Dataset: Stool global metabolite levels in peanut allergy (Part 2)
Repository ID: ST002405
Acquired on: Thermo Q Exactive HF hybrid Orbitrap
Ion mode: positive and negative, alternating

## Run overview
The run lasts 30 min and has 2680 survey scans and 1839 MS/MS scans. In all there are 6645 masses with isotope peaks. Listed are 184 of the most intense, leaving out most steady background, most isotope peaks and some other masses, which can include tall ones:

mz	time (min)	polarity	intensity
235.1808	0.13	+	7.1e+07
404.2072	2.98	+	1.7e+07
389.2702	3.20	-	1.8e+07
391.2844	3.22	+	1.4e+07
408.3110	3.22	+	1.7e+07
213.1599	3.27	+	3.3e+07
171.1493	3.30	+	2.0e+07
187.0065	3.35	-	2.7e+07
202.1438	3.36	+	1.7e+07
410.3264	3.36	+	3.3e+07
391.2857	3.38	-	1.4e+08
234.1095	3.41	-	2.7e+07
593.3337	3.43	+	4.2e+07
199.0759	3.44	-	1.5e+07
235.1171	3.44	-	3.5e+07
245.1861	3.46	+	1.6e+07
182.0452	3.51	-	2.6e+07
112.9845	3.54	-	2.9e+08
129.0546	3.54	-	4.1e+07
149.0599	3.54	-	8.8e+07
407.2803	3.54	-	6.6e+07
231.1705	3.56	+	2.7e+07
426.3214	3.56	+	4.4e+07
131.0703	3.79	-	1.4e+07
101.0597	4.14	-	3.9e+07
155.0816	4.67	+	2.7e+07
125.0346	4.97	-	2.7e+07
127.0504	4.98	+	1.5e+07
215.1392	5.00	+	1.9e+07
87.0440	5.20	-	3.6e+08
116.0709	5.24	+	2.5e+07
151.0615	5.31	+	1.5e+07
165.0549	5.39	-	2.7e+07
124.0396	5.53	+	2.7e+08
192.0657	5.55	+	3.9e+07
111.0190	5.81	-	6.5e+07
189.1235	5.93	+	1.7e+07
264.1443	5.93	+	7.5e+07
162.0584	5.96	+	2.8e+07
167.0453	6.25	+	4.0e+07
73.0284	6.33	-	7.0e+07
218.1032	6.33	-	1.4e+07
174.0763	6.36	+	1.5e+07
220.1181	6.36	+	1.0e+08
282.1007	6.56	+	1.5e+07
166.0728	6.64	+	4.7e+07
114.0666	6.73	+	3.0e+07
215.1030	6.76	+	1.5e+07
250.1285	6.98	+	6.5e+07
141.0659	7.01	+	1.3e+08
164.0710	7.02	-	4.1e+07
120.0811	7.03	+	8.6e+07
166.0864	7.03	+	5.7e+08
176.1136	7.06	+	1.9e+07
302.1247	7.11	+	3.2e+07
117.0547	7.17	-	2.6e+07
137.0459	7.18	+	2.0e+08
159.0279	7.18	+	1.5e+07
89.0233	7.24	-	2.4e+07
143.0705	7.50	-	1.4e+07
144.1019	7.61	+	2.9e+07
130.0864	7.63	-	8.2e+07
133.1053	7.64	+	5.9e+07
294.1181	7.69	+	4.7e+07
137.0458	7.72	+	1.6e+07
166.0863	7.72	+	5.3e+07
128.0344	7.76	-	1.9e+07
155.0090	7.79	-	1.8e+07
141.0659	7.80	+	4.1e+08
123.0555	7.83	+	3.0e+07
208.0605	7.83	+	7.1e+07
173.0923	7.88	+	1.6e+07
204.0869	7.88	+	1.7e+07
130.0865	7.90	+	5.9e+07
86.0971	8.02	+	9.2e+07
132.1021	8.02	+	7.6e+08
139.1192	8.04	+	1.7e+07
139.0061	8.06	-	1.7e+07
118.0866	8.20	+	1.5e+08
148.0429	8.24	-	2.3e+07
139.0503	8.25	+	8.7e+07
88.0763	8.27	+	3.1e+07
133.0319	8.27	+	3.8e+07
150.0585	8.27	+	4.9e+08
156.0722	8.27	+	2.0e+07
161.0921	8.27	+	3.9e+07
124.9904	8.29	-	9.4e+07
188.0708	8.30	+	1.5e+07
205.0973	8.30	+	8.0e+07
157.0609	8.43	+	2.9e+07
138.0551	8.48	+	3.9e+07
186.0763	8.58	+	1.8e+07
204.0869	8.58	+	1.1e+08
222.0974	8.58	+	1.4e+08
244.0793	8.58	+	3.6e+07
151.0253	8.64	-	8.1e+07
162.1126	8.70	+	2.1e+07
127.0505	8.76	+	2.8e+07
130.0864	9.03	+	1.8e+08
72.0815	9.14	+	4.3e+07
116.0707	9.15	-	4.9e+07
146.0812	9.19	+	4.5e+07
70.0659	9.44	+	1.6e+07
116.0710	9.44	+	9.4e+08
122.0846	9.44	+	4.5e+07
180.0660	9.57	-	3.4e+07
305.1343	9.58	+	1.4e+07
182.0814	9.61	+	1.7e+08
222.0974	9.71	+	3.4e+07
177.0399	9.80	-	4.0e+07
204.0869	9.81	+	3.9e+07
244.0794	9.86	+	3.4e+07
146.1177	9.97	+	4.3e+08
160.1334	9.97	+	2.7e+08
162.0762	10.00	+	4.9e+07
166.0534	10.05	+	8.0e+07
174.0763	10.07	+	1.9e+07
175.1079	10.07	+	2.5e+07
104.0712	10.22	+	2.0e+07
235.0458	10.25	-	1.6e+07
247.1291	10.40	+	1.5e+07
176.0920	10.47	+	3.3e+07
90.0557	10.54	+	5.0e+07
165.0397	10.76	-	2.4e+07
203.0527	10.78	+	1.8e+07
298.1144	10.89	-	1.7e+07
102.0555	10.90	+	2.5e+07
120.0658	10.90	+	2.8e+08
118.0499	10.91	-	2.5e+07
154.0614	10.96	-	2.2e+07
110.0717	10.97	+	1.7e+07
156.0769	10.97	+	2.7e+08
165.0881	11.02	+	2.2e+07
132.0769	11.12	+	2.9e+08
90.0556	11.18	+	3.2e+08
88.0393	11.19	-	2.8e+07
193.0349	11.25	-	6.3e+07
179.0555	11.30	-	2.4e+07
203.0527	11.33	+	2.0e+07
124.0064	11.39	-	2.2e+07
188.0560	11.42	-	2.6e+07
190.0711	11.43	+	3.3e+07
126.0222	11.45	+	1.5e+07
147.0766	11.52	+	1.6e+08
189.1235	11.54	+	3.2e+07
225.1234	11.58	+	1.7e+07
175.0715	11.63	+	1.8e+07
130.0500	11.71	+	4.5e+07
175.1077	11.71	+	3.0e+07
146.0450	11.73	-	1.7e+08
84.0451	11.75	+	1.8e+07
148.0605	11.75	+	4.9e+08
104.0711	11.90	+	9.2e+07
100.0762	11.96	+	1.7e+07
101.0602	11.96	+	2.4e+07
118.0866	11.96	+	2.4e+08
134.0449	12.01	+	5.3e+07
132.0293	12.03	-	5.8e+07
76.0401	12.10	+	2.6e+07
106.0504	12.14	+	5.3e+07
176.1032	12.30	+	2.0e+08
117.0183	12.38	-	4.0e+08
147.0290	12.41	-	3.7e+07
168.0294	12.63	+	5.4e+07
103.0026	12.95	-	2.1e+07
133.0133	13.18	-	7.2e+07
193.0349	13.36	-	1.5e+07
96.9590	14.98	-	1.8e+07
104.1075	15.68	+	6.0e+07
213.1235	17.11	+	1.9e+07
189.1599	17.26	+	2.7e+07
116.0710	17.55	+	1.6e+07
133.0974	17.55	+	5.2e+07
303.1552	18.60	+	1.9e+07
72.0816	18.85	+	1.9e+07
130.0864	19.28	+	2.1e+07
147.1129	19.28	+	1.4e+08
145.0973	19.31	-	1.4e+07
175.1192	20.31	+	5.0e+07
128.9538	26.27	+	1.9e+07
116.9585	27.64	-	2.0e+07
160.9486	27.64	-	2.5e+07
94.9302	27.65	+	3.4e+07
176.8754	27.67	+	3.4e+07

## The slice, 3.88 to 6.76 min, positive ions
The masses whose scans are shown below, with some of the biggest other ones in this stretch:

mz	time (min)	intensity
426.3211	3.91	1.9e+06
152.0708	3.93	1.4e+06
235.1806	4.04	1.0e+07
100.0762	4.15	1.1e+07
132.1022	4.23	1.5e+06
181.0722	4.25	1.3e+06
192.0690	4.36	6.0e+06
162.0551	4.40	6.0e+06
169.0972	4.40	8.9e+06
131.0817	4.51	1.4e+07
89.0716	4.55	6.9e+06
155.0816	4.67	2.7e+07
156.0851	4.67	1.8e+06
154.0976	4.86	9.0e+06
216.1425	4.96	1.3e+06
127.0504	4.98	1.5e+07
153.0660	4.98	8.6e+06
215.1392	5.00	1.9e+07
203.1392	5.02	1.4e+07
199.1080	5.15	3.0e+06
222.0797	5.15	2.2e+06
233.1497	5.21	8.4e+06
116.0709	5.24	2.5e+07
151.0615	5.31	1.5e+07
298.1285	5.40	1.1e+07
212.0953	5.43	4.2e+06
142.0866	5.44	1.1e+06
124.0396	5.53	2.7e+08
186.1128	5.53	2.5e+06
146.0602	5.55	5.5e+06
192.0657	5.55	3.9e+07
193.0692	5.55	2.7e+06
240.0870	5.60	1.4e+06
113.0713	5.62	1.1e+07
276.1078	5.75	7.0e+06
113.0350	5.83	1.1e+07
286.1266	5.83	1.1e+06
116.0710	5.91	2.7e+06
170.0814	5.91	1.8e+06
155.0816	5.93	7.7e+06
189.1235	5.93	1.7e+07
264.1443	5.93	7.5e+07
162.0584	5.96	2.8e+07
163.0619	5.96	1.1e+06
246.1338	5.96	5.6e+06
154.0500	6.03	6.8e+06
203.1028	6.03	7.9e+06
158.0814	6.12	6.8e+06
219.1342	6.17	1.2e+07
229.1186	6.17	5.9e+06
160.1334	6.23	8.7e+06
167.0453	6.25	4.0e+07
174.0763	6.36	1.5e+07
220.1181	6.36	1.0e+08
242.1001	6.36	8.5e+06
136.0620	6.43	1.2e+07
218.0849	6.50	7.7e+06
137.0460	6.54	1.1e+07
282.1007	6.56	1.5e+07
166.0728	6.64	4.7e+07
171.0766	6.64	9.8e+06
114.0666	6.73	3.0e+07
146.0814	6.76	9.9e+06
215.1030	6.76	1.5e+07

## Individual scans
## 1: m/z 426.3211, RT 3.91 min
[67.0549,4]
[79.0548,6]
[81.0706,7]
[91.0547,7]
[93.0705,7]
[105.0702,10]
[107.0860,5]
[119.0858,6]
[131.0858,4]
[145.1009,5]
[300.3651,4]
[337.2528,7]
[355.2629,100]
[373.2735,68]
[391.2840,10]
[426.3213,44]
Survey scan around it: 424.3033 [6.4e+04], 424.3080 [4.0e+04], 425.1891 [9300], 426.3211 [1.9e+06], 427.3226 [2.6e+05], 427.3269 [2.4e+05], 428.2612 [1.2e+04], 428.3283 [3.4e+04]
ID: Level 2: cholic acid | C24H40O5 | [M+NH4]+ | CC(CCC(=O)O)C1CCC2C3C(O)CC4CC(O)CCC4(C)C3CC(O)C12C. Compound class: Steroids and steroid derivatives.
Assigned peaks: m/z 67.0549 C5H7+ | m/z 79.0548 C6H7+ | m/z 81.0706 C6H9+ | m/z 91.0547 C7H7+ | m/z 93.0705 C7H9+ | m/z 105.0702 C8H9+ | m/z 107.0860 C8H11+ | m/z 119.0858 C9H11+ | m/z 131.0858 C10H11+ | m/z 145.1009 C11H13+ | m/z 337.2528 C24H33O+ | m/z 355.2629 C24H35O2+ | m/z 373.2735 C24H37O3+ (2 H2O + NH3 lost) | m/z 426.3213 C24H44NO5+ (precursor)

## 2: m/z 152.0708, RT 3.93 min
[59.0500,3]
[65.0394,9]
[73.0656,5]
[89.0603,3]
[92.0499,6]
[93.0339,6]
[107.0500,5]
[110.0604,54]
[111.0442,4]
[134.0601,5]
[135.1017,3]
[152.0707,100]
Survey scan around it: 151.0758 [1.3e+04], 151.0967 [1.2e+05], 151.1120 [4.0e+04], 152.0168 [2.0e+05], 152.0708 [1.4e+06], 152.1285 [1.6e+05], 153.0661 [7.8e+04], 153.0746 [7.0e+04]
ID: [M+H]+ of C8H9NO2. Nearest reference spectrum Acetaminophen, Oc1ccc(NC(C)=O)cc1; the fit is partial, so an isomer is as likely. The isomer 2-Acetamidophenol (CC(=O)Nc1ccccc1O) fits about as well. (Benzenoids / Phenols).
Assigned peaks: m/z 65.0394 C5H5+ (C3H5NO2 lost) | m/z 92.0499 C6H6N+ (C2H4O2 lost) | m/z 93.0339 C6H5O+ (C2H5NO lost) | m/z 110.0604 C6H8NO+ (C2H2O lost) | m/z 111.0442 C6H7O2+ (C2H3N lost) | m/z 134.0601 C8H8NO+ (H2O lost) | m/z 152.0707 C8H10NO2+ (precursor)

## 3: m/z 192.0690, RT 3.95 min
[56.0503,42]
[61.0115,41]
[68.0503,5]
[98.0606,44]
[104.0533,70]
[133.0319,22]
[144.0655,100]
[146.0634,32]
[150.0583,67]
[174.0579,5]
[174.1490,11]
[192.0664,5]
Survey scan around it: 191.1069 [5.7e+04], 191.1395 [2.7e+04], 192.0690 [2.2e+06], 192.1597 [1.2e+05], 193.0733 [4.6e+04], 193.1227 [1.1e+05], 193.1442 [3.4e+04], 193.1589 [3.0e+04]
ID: Putatively N-acetyl-dl-methionine (C7H13NO3S, [M+H]+): CSCCC(NC(C)=O)C(=O)O The spectrum does not separate it from CCCC(=O)NC(CS)C(=O)O. Belongs to Carboxylic acids and derivatives.
Assigned peaks: m/z 56.0503 C3H6N+ (C4H8O3S lost) | m/z 61.0115 C2H5S+ (C5H9NO3 lost) | m/z 68.0503 C4H6N+ (C3H8O3S lost) | m/z 98.0606 C5H8NO+ (C2H6O2S lost) | m/z 104.0533 C4H10NS+ (C3H4O3 lost) | m/z 133.0319 C5H9O2S+ (C2H5NO lost) | m/z 144.0655 C6H10NO3+ (CH4S lost) | m/z 146.0634 C6H12NOS+ (CH2O2 lost) | m/z 150.0583 C5H12NO2S+ (C2H2O lost) | m/z 174.0579 C7H12NO2S+ (H2O lost)

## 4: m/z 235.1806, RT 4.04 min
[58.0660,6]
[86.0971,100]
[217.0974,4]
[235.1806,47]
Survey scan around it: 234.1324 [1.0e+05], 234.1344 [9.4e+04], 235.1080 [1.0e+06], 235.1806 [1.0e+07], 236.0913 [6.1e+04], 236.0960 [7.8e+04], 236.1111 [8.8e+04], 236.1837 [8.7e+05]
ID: Ion C14H23N2O+, likely [M+H]+ of C14H22N2O; structure open. Class: Benzene and substituted derivatives.
Assigned peaks: m/z 58.0660 C3H8N+ (C11H15NO lost) | m/z 86.0971 C5H12N+ (C9H11NO lost) | m/z 235.1806 C14H23N2O+ (precursor)

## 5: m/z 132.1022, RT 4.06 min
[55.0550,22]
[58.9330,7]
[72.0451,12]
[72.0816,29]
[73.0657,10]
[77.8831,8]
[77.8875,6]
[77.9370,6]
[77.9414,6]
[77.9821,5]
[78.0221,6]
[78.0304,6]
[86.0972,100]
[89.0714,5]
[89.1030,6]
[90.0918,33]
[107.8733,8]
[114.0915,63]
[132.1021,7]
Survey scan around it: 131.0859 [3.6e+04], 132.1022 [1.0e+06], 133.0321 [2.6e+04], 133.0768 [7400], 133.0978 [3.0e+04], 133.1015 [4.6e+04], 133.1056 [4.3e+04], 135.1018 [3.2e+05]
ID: Ion C6H14NO2+, likely [M+H]+ of C6H13NO2; structure open.
Assigned peaks: m/z 55.0550 C4H7+ (C2H7NO2 lost) | m/z 72.0451 C3H6NO+ (C3H8O lost) | m/z 72.0816 C4H10N+ (C2H4O2 lost) | m/z 73.0657 C4H9O+ (C2H5NO lost) | m/z 86.0972 C5H12N+ (CH2O2 lost) | m/z 90.0918 C4H12NO+ (C2H2O lost) | m/z 114.0915 C6H12NO+ (H2O lost) | m/z 132.1021 C6H14NO2+ (precursor)

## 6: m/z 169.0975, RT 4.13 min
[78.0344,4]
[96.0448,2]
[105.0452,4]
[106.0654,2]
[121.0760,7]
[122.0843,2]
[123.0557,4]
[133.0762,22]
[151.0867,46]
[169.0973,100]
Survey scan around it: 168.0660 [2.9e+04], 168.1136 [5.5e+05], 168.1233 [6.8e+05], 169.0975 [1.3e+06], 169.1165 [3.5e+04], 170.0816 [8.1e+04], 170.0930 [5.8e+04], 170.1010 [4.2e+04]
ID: Ion C8H13N2O2+, likely [M+H]+ of C8H12N2O2; structure open. Class: Diazines.
Possible structures for C8H12N2O2 [M+H]+ (probability): 2-[5-(2-hydroxyethyl)pyrazin-2-yl]ethanol, OCCc1cnc(CCO)cn1 24% | 2-[6-(2-hydroxyethyl)pyrazin-2-yl]ethanol, OCCc1cncc(CCO)n1 15% | 2-[3-(2-hydroxyethyl)pyrazin-2-yl]ethanol, OCCc1nccnc1CCO 4% | something else 57%
Assigned peaks: m/z 78.0344 C5H4N+ (C3H9NO2 lost) | m/z 96.0448 C5H6NO+ (C3H7NO lost) | m/z 105.0452 C6H5N2+ | m/z 106.0654 C7H8N+ (CH5NO2 lost) | m/z 121.0760 C7H9N2+ (CH4O2 lost) | m/z 123.0557 C6H7N2O+ (C2H6O lost) | m/z 133.0762 C8H9N2+ (2 H2O lost) | m/z 151.0867 C8H11N2O+ (H2O lost) | m/z 169.0973 C8H13N2O2+ (precursor)

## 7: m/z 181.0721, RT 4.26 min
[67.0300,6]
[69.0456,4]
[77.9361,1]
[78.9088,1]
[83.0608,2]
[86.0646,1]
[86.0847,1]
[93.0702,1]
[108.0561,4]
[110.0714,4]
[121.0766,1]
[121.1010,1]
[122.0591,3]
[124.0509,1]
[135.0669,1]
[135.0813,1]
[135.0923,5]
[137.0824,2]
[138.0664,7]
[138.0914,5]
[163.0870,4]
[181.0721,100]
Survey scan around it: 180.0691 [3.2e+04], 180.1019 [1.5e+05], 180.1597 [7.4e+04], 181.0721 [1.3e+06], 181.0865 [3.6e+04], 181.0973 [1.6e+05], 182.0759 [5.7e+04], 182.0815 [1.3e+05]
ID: Tentatively Theobromine, Cn1cnc2c1c(=O)[nH]c(=O)n2C or a related isomer (C7H8N4O2, [M+H]+). Class: Imidazopyrimidines.
Possible structures for C7H8N4O2 [M+H]+ (probability): Theobromine, Cn1cnc2c1c(=O)[nH]c(=O)n2C 26% | 3,7-dimethyl-9H-purine-6,8-dione, Cn1cnc(=O)c2c1[nH]c(=O)n2C 13% | 1,6-dimethylimidazo[1,2-a][1,3,5]triazine-2,4-dione, Cc1cnc2n(C)c(=O)[nH]c(=O)n12 9% | 1,7-dimethyl-9H-purine-6,8-dione, Cn1cnc2[nH]c(=O)n(C)c2c1=O 6% | Cn1c(O)nc2c1cnc(=O)n2C (in silico) 6% | something else 40%
Assigned peaks: m/z 67.0300 C3H3N2+ (C4H6N2O2 lost) | m/z 69.0456 C3H5N2+ (C4H4N2O2 lost) | m/z 83.0608 C4H7N2+ (C3H2N2O2 lost) | m/z 108.0561 C5H6N3+ (C2H3NO2 lost) | m/z 110.0714 C5H8N3+ (C2HNO2 lost) | m/z 122.0591 C5H6N4+• | m/z 124.0509 C5H6N3O+ (C2H3NO lost) | m/z 135.0669 C6H7N4+ (CH2O2 lost) | m/z 137.0824 C6H9N4+ (CO2 lost) | m/z 138.0664 C6H8N3O+ (HNCO lost) | m/z 181.0721 C7H9N4O2+ (precursor)

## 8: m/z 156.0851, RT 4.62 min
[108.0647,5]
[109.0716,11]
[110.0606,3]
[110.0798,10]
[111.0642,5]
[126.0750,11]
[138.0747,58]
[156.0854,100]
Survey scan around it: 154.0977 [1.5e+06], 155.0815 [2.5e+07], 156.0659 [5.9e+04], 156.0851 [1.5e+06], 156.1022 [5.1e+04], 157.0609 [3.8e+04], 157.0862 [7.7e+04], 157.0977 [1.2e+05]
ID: Composition C7H11N2O2+; not identified further. The selected precursor is its M+1 isotope peak.

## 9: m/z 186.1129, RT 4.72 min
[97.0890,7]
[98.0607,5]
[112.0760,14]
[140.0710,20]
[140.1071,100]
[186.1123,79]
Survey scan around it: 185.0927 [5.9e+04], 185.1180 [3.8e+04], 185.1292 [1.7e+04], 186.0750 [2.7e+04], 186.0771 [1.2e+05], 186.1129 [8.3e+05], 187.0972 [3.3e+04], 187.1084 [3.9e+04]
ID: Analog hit: 1-Methylpiperidine-2-carboxylic acid | CN1CCCCC1C(=O)O | [M+H]+ | delta +42.0106 | +C2H2O. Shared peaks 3, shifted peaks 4. Ion C9H16NO3+, neutral C9H15NO3. Treat the relationship as a lead only.
Assigned peaks: m/z 98.0607 C5H8NO+ (C4H8O2 lost) | m/z 112.0760 C6H10NO+ (C3H6O2 lost) | m/z 140.1071 C8H14NO+ (CH2O2 lost) | m/z 186.1123 C9H16NO3+ (precursor)

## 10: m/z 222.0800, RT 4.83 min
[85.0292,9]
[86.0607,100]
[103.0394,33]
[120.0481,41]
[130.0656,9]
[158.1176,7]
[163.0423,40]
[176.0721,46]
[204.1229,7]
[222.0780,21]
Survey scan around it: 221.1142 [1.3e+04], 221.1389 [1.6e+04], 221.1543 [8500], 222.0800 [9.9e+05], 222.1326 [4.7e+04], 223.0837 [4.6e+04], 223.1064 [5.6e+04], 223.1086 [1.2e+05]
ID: Ion C8H16NO4S+, likely [M+H]+ of C8H15NO4S; structure open.
Possible structures for C8H15NO4S [M+H]+ (probability): CC(=O)NCCSCCC(O)C(=O)O (in silico) 14% | something else 86%
Assigned peaks: m/z 85.0292 C4H5O2+ (C4H11NO2S lost) | m/z 86.0607 C4H8NO+ (C4H8O3S lost) | m/z 103.0394 C4H7O3+ (C4H9NOS lost) | m/z 120.0481 C4H10NOS+ (C4H6O3 lost) | m/z 158.1176 C8H16NO2+ (O2S lost) | m/z 163.0423 C6H11O3S+ (C2H5NO lost) | m/z 222.0780 C8H16NO4S+ (precursor)

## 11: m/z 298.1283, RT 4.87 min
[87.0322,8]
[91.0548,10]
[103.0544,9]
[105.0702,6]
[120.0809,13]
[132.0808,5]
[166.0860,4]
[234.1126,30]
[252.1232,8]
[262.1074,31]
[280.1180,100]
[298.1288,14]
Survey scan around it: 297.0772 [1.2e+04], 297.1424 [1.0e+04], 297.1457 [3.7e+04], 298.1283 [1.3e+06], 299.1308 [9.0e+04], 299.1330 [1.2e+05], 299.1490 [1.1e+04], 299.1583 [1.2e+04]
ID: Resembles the [M+H]+ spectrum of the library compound (O=CC(NC(Cc1ccccc1)C(=O)O)C(O)C(O)C(O)CO, m/z 328.1391); the precursor differs by -CH2O. 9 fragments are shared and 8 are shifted. Formula C14H19NO6, [M+H]+. The scaffold is a hypothesis.
Assigned peaks: m/z 91.0548 C7H7+ | m/z 103.0544 C8H7+ (C6H13NO6 lost) | m/z 105.0702 C8H9+ (C6H11NO6 lost) | m/z 120.0809 C8H10N+ (C6H10O6 lost) | m/z 132.0808 C9H10N+ (C5H10O6 lost) | m/z 166.0860 C9H12NO2+ (C5H8O4 lost) | m/z 234.1126 C13H16NO3+ (CH2O2 + H2O lost) | m/z 252.1232 C13H18NO4+ (CH2O2 lost) | m/z 262.1074 C14H16NO4+ (2 H2O lost) | m/z 280.1180 C14H18NO5+ (H2O lost) | m/z 298.1288 C14H20NO6+ (precursor)

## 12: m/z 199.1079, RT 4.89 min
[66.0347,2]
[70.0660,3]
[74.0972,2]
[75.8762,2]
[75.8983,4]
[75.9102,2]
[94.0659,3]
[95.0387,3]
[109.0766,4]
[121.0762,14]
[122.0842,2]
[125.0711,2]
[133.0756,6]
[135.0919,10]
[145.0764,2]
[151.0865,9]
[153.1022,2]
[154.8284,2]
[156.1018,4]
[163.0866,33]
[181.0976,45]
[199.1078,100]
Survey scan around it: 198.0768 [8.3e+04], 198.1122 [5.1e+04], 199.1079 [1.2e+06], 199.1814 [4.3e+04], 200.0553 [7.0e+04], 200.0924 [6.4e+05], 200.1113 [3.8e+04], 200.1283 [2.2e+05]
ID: Ion C9H15N2O3+, likely [M+H]+ of C9H14N2O3; structure open. Class: Diazines.
Possible structures for C9H14N2O3 [M+H]+ (probability): 2-Methyl-3-(2',3',4'-trihydroxybutyl)pyrazine, Cc1nccnc1CC(O)C(O)CO 26% | 4-(6-methylpyrazin-2-yl)butane-1,2,3-triol, Cc1cncc(CC(O)C(O)CO)n1 22% | something else 52%
Assigned peaks: m/z 66.0347 C4H4N+ (C5H11NO3 lost) | m/z 70.0660 C4H8N+ (C5H7NO3 lost) | m/z 74.0972 C4H12N+ (C5H3NO3 lost) | m/z 94.0659 C6H8N+ (C3H7NO3 lost) | m/z 109.0766 C6H9N2+ (C3H6O3 lost) | m/z 121.0762 C7H9N2+ (C2H6O3 lost) | m/z 125.0711 C6H9N2O+ (C3H6O2 lost) | m/z 133.0756 C8H9N2+ | m/z 135.0919 C8H11N2+ (CH2O2 + H2O lost) | m/z 145.0764 C9H9N2+ (3 H2O lost) | m/z 151.0865 C8H11N2O+ (CH4O2 lost) | m/z 153.1022 C8H13N2O+ (CH2O2 lost) | m/z 156.1018 C8H14NO2+ (HNCO lost) | m/z 163.0866 C9H11N2O+ (2 H2O lost) | m/z 181.0976 C9H13N2O2+ (H2O lost) | m/z 199.1078 C9H15N2O3+ (precursor)

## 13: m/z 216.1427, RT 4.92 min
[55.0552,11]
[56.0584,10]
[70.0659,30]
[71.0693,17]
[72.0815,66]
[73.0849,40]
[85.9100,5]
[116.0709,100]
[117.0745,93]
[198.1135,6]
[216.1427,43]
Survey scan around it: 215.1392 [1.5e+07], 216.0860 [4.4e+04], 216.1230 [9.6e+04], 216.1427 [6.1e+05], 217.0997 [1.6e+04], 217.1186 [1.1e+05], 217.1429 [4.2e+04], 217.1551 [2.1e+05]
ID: [M+H]+ of C10H18N2O3; probably Valylproline, CC(C)C(N)C(=O)N1CCCC1C(=O)O or a near isomer. Class: Carboxylic acids and derivatives. The selected precursor is its M+1 isotope peak.

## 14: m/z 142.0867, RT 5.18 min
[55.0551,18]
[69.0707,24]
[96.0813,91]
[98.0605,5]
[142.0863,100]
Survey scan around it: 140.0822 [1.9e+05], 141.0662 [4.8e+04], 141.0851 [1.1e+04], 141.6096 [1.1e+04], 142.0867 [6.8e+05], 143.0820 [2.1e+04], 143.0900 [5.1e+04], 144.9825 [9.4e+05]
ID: Composition C7H12NO2+; not identified further.
Assigned peaks: m/z 55.0551 C4H7+ (C3H5NO2 lost) | m/z 69.0707 C5H9+ (C2H3NO2 lost) | m/z 96.0813 C6H10N+ (CH2O2 lost) | m/z 98.0605 C5H8NO+ (C2H4O lost) | m/z 142.0863 C7H12NO2+ (precursor)

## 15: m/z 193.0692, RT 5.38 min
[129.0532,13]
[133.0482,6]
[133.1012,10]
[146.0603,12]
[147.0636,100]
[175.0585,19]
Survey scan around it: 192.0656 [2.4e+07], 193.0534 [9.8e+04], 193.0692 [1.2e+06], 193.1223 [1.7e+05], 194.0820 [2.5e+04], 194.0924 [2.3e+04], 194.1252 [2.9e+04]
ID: Composition C10H10NO3+; not identified further. The selected precursor is its M+1 isotope peak.

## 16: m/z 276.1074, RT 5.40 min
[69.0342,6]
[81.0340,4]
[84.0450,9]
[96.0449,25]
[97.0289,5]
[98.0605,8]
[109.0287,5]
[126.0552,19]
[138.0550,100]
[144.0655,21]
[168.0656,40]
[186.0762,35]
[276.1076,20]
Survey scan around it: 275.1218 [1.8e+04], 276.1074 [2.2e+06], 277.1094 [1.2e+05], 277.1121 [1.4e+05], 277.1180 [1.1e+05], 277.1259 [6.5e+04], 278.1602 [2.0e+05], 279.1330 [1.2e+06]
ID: [M+H-H2O]+ of C11H19NO8; probably N-Acetylmuramic Acid, CC(=O)NC1C(O)OC(CO)C(O)C1OC(C)C(=O)O or a near isomer. Class: Organooxygen compounds.
Possible structures (probability): N-Acetylmuramic Acid, CC(=O)NC1C(O)OC(CO)C(O)C1OC(C)C(=O)O as [M+H-H2O]+ 38% | CC(O)=NC1C2OCC(O2)C(O)C1OC(C)C(=O)O as [M+H]+ 13% | something else 49%
Assigned peaks: m/z 69.0342 C4H5O+ | m/z 81.0340 C5H5O+ (C6H13NO6 lost) | m/z 84.0450 C4H6NO+ (C7H12O6 lost) | m/z 96.0449 C5H6NO+ (C6H12O6 lost) | m/z 97.0289 C5H5O2+ (C6H13NO5 lost) | m/z 98.0605 C5H8NO+ (C6H10O6 lost) | m/z 109.0287 C6H5O2+ (C5H13NO5 lost) | m/z 126.0552 C6H8NO2+ (C5H10O5 lost) | m/z 138.0550 C7H8NO2+ (C4H10O5 lost) | m/z 144.0655 C6H10NO3+ (C5H8O4 lost) | m/z 168.0656 C8H10NO3+ (C3H8O4 lost) | m/z 186.0762 C8H12NO4+ (C3H6O3 lost) | m/z 276.1076 C11H18NO7+ (precursor)

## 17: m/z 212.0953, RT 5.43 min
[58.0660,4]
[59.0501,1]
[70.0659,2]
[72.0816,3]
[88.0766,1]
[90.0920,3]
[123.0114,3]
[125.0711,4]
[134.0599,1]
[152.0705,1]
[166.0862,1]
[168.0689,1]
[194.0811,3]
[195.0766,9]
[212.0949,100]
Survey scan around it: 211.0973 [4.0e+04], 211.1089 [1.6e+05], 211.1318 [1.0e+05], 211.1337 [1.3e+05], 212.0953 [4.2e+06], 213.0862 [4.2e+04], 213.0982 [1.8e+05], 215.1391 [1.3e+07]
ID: Best ion formula, uncertain: C7H18NO4S+. The call may need more than this one scan.

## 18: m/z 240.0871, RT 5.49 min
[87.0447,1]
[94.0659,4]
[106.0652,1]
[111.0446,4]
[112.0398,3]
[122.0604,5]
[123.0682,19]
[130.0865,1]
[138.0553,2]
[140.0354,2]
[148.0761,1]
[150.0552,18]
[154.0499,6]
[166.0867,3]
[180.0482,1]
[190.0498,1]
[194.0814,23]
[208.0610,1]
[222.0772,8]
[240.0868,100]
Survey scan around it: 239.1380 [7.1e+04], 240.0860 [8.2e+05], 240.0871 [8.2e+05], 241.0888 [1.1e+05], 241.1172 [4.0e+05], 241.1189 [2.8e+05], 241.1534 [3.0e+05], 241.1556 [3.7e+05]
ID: Ion C11H14NO5+, likely [M+H]+ of C11H13NO5; structure open. The spectrum may be mixed.
Assigned peaks: m/z 87.0447 C4H7O2+ (C7H7NO3 lost) | m/z 94.0659 C6H8N+ (C5H6O5 lost) | m/z 106.0652 C7H8N+ (C4H6O5 lost) | m/z 111.0446 C6H7O2+ (C5H7NO3 lost) | m/z 112.0398 C5H6NO2+ (C6H8O3 lost) | m/z 122.0604 C7H8NO+ (C4H6O4 lost) | m/z 123.0682 C7H9NO+• | m/z 138.0553 C7H8NO2+ (C4H6O3 lost) | m/z 140.0354 C6H6NO3+ (C5H8O2 lost) | m/z 148.0761 C9H10NO+ (C2H4O4 lost) | m/z 150.0552 C8H8NO2+ (C3H6O3 lost) | m/z 154.0499 C7H8NO3+ (C4H6O2 lost) | m/z 166.0867 C9H12NO2+ (C2H2O3 lost) | m/z 190.0498 C10H8NO3+ | m/z 194.0814 C10H12NO3+ (CH2O2 lost) | m/z 208.0610 C10H10NO4+ (CH4O lost) | m/z 222.0772 C11H12NO4+ (H2O lost) | m/z 240.0868 C11H14NO5+ (precursor)

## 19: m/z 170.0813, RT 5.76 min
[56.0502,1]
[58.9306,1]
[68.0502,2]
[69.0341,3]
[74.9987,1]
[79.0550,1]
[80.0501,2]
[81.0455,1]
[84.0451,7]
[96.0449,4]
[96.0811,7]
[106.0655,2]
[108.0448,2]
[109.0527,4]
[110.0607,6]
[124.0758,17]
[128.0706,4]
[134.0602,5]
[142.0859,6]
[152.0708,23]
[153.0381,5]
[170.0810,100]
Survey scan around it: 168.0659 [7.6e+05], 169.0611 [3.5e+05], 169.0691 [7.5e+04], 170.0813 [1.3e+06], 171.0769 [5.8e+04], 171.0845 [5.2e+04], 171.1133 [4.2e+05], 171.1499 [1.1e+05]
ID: Composition C8H12NO3+; not identified further.
Assigned peaks: m/z 56.0502 C3H6N+ (C5H6O3 lost) | m/z 68.0502 C4H6N+ (C4H6O3 lost) | m/z 69.0341 C4H5O+ (C4H7NO2 lost) | m/z 79.0550 C6H7+ (C2H5NO3 lost) | m/z 80.0501 C5H6N+ (C3H6O3 lost) | m/z 84.0451 C4H6NO+ (C4H6O2 lost) | m/z 96.0449 C5H6NO+ (C3H6O2 lost) | m/z 96.0811 C6H10N+ (C2H2O3 lost) | m/z 106.0655 C7H8N+ (CH2O2 + H2O lost) | m/z 108.0448 C6H6NO+ (C2H6O2 lost) | m/z 109.0527 C6H7NO+• | m/z 110.0607 C6H8NO+ (C2H4O2 lost) | m/z 124.0758 C7H10NO+ (CH2O2 lost) | m/z 128.0706 C6H10NO2+ (C2H2O lost) | m/z 134.0602 C8H8NO+ (2 H2O lost) | m/z 142.0859 C7H12NO2+ (CO lost) | m/z 152.0708 C8H10NO2+ (H2O lost) | m/z 170.0810 C8H12NO3+ (precursor)

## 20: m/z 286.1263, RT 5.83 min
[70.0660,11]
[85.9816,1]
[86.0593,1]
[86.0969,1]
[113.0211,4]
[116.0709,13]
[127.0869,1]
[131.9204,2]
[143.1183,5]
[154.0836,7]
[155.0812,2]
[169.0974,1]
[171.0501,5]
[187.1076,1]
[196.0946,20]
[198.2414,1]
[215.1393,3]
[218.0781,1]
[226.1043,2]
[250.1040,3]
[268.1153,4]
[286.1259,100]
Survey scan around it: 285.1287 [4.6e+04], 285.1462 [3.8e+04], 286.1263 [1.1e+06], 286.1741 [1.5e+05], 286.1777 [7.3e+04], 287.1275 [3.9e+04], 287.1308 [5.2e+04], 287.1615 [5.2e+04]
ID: Composition C11H21NNaO6+; not identified further. Class: Carboxylic acids and derivatives.
Assigned peaks: m/z 70.0660 C4H8N+ | m/z 86.0593 C4H8NO+ | m/z 86.0969 C5H12N+ | m/z 113.0211 C3H6NaO3+ (C8H15NO3 lost) | m/z 116.0709 C5H10NO2+ (C6H11NaO4 lost) | m/z 154.0836 C6H13NNaO2+ (C5H8O4 lost) | m/z 196.0946 C8H15NNaO3+ (C3H6O3 lost) | m/z 268.1153 C11H19NNaO5+ (H2O lost) | m/z 286.1259 C11H21NNaO6+ (precursor)

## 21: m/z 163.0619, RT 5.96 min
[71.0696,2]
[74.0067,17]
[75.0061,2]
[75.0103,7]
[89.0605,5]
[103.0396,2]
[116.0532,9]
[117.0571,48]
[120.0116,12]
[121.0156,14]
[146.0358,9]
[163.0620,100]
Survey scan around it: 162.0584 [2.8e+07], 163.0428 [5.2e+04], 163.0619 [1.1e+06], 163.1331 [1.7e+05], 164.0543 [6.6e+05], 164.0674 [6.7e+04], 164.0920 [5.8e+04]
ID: Precursor loses NH3 to 146.0358, C3H6 to 121.0156, CH2O2 to 117.0571. By mass alone: 89.0605 C4H9O2+. Formula: undetermined. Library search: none.

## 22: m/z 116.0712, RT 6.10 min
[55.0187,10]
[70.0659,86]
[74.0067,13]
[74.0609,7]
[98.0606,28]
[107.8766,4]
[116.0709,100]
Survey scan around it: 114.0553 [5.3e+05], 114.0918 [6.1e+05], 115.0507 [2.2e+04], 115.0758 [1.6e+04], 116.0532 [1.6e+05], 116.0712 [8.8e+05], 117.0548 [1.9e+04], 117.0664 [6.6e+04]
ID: Ion C5H10NO2+, likely [M+H]+ of C5H9NO2; structure open.
Possible structures for C5H9NO2 [M+H]+ (probability): Proline, O=C(O)C1CCCN1 46% | 4-iminopentanoic acid, CC(=N)CCC(=O)O 6% | something else 48%
Assigned peaks: m/z 55.0187 C3H3O+ (C2H7NO lost) | m/z 70.0659 C4H8N+ (CH2O2 lost) | m/z 74.0609 C3H8NO+ (C2H2O lost) | m/z 98.0606 C5H8NO+ (H2O lost) | m/z 116.0709 C5H10NO2+ (precursor)

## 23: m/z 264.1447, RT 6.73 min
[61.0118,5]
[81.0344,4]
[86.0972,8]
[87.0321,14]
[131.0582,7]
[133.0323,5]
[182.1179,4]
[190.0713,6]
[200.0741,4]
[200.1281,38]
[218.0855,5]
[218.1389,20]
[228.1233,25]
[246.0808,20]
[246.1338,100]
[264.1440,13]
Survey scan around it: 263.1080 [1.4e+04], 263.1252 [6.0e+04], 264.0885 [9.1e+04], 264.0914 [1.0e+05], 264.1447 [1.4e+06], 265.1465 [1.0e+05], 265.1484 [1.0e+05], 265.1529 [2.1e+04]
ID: Ion C11H22NO6+, likely [M+H]+ of C11H21NO6; structure open. Class: Carboxylic acids and derivatives.
Possible structures for C11H21NO6 [M+H]+ (probability): CC(C)CC(NCC(=O)C(O)C(O)CO)C(=O)O 19% | CC(C)CC(NCC1(O)OCC(O)C1O)C(=O)O (in silico) 11% | CCC(C)C(NCC(=O)C(O)C(O)CO)C(=O)O 4% | something else 66%
Assigned peaks: m/z 81.0344 C5H5O+ | m/z 86.0972 C5H12N+ (C6H10O6 lost) | m/z 182.1179 C10H16NO2+ | m/z 190.0713 C7H12NO5+ (C4H10O lost) | m/z 200.1281 C10H18NO3+ (CH2O2 + H2O lost) | m/z 218.1389 C10H20NO4+ (CH2O2 lost) | m/z 228.1233 C11H18NO4+ (2 H2O lost) | m/z 246.1338 C11H20NO5+ (H2O lost) | m/z 264.1440 C11H22NO6+ (precursor)

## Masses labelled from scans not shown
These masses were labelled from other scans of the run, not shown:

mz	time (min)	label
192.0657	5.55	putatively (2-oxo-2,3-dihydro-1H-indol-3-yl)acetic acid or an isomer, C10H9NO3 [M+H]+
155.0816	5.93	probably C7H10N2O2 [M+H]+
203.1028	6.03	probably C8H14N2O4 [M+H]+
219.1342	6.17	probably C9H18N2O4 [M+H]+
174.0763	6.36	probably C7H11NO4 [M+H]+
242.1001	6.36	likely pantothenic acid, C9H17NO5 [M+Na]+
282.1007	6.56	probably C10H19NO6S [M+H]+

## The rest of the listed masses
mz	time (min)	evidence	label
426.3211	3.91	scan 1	putatively cholic acid, C24H40O5 [M+NH4]+
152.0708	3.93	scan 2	tentatively Acetaminophen or an isomer, C8H9NO2 [M+H]+
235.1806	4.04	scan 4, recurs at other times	probably C14H22N2O [M+H]+ (perhaps background, or a peak's tail)
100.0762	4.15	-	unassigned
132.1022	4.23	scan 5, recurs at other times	probably C6H13NO2 [M+H]+ (perhaps background, or a peak's tail)
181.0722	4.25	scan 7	tentatively Theobromine or an isomer, C7H8N4O2 [M+H]+
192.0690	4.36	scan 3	putatively N-acetyl-dl-methionine or an isomer, C7H13NO3S [M+H]+
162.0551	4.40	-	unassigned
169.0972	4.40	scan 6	probably C8H12N2O2 [M+H]+
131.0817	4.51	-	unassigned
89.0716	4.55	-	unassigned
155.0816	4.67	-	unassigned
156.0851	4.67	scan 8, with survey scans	probably an isotope peak of 155.0816
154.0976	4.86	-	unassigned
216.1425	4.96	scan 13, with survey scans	probably an isotope peak of 215.1392
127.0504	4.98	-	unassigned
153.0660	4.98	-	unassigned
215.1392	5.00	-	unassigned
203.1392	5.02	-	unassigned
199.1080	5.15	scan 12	probably C9H14N2O3 [M+H]+
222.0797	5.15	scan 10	probably C8H15NO4S [M+H]+
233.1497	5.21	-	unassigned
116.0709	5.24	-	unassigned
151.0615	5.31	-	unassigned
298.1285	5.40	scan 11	probably C14H19NO6 [M+H]+
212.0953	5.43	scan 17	tentatively C7H18NO4S+
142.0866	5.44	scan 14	C7H12NO2+
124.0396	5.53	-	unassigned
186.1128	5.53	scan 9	probably C9H15NO3 [M+H]+
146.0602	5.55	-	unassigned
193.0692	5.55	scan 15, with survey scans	probably an isotope peak of 192.0657
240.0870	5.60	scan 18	probably C11H13NO5 [M+H]+ (the spectrum may be mixed)
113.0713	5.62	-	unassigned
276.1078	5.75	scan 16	likely N-Acetylmuramic Acid or an isomer, C11H19NO8 [M+H-H2O]+
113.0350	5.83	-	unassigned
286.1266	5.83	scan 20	C11H21NNaO6+
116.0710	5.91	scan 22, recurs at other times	probably C5H9NO2 [M+H]+ (perhaps background, or a peak's tail)
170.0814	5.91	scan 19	C8H12NO3+
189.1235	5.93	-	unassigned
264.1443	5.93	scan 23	probably C11H21NO6 [M+H]+
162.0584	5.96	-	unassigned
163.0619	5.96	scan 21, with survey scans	probably an isotope peak of 162.0584
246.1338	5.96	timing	probably [M+H-H2O]+ of the molecule that gives 264.1443 (C11H21NO6)
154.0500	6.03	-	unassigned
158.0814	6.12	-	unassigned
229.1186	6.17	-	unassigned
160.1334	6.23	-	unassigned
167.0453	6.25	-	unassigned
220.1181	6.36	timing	probably [M+H]+ of the molecule that gives 242.1001 (likely pantothenic acid)
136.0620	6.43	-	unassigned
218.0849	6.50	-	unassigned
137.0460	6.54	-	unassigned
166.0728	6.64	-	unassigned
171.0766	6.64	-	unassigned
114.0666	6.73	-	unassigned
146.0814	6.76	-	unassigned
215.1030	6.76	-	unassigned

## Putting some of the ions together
- At 5.93 min, 2 masses probably come from one molecule, C11H21NO6: 264.1443 [M+H]+ and 246.1338 [M+H-H2O]+.
- At 6.36 min, 2 masses probably come from one molecule, likely pantothenic acid (C9H17NO5): 242.1001 [M+Na]+ and 220.1181 [M+H]+.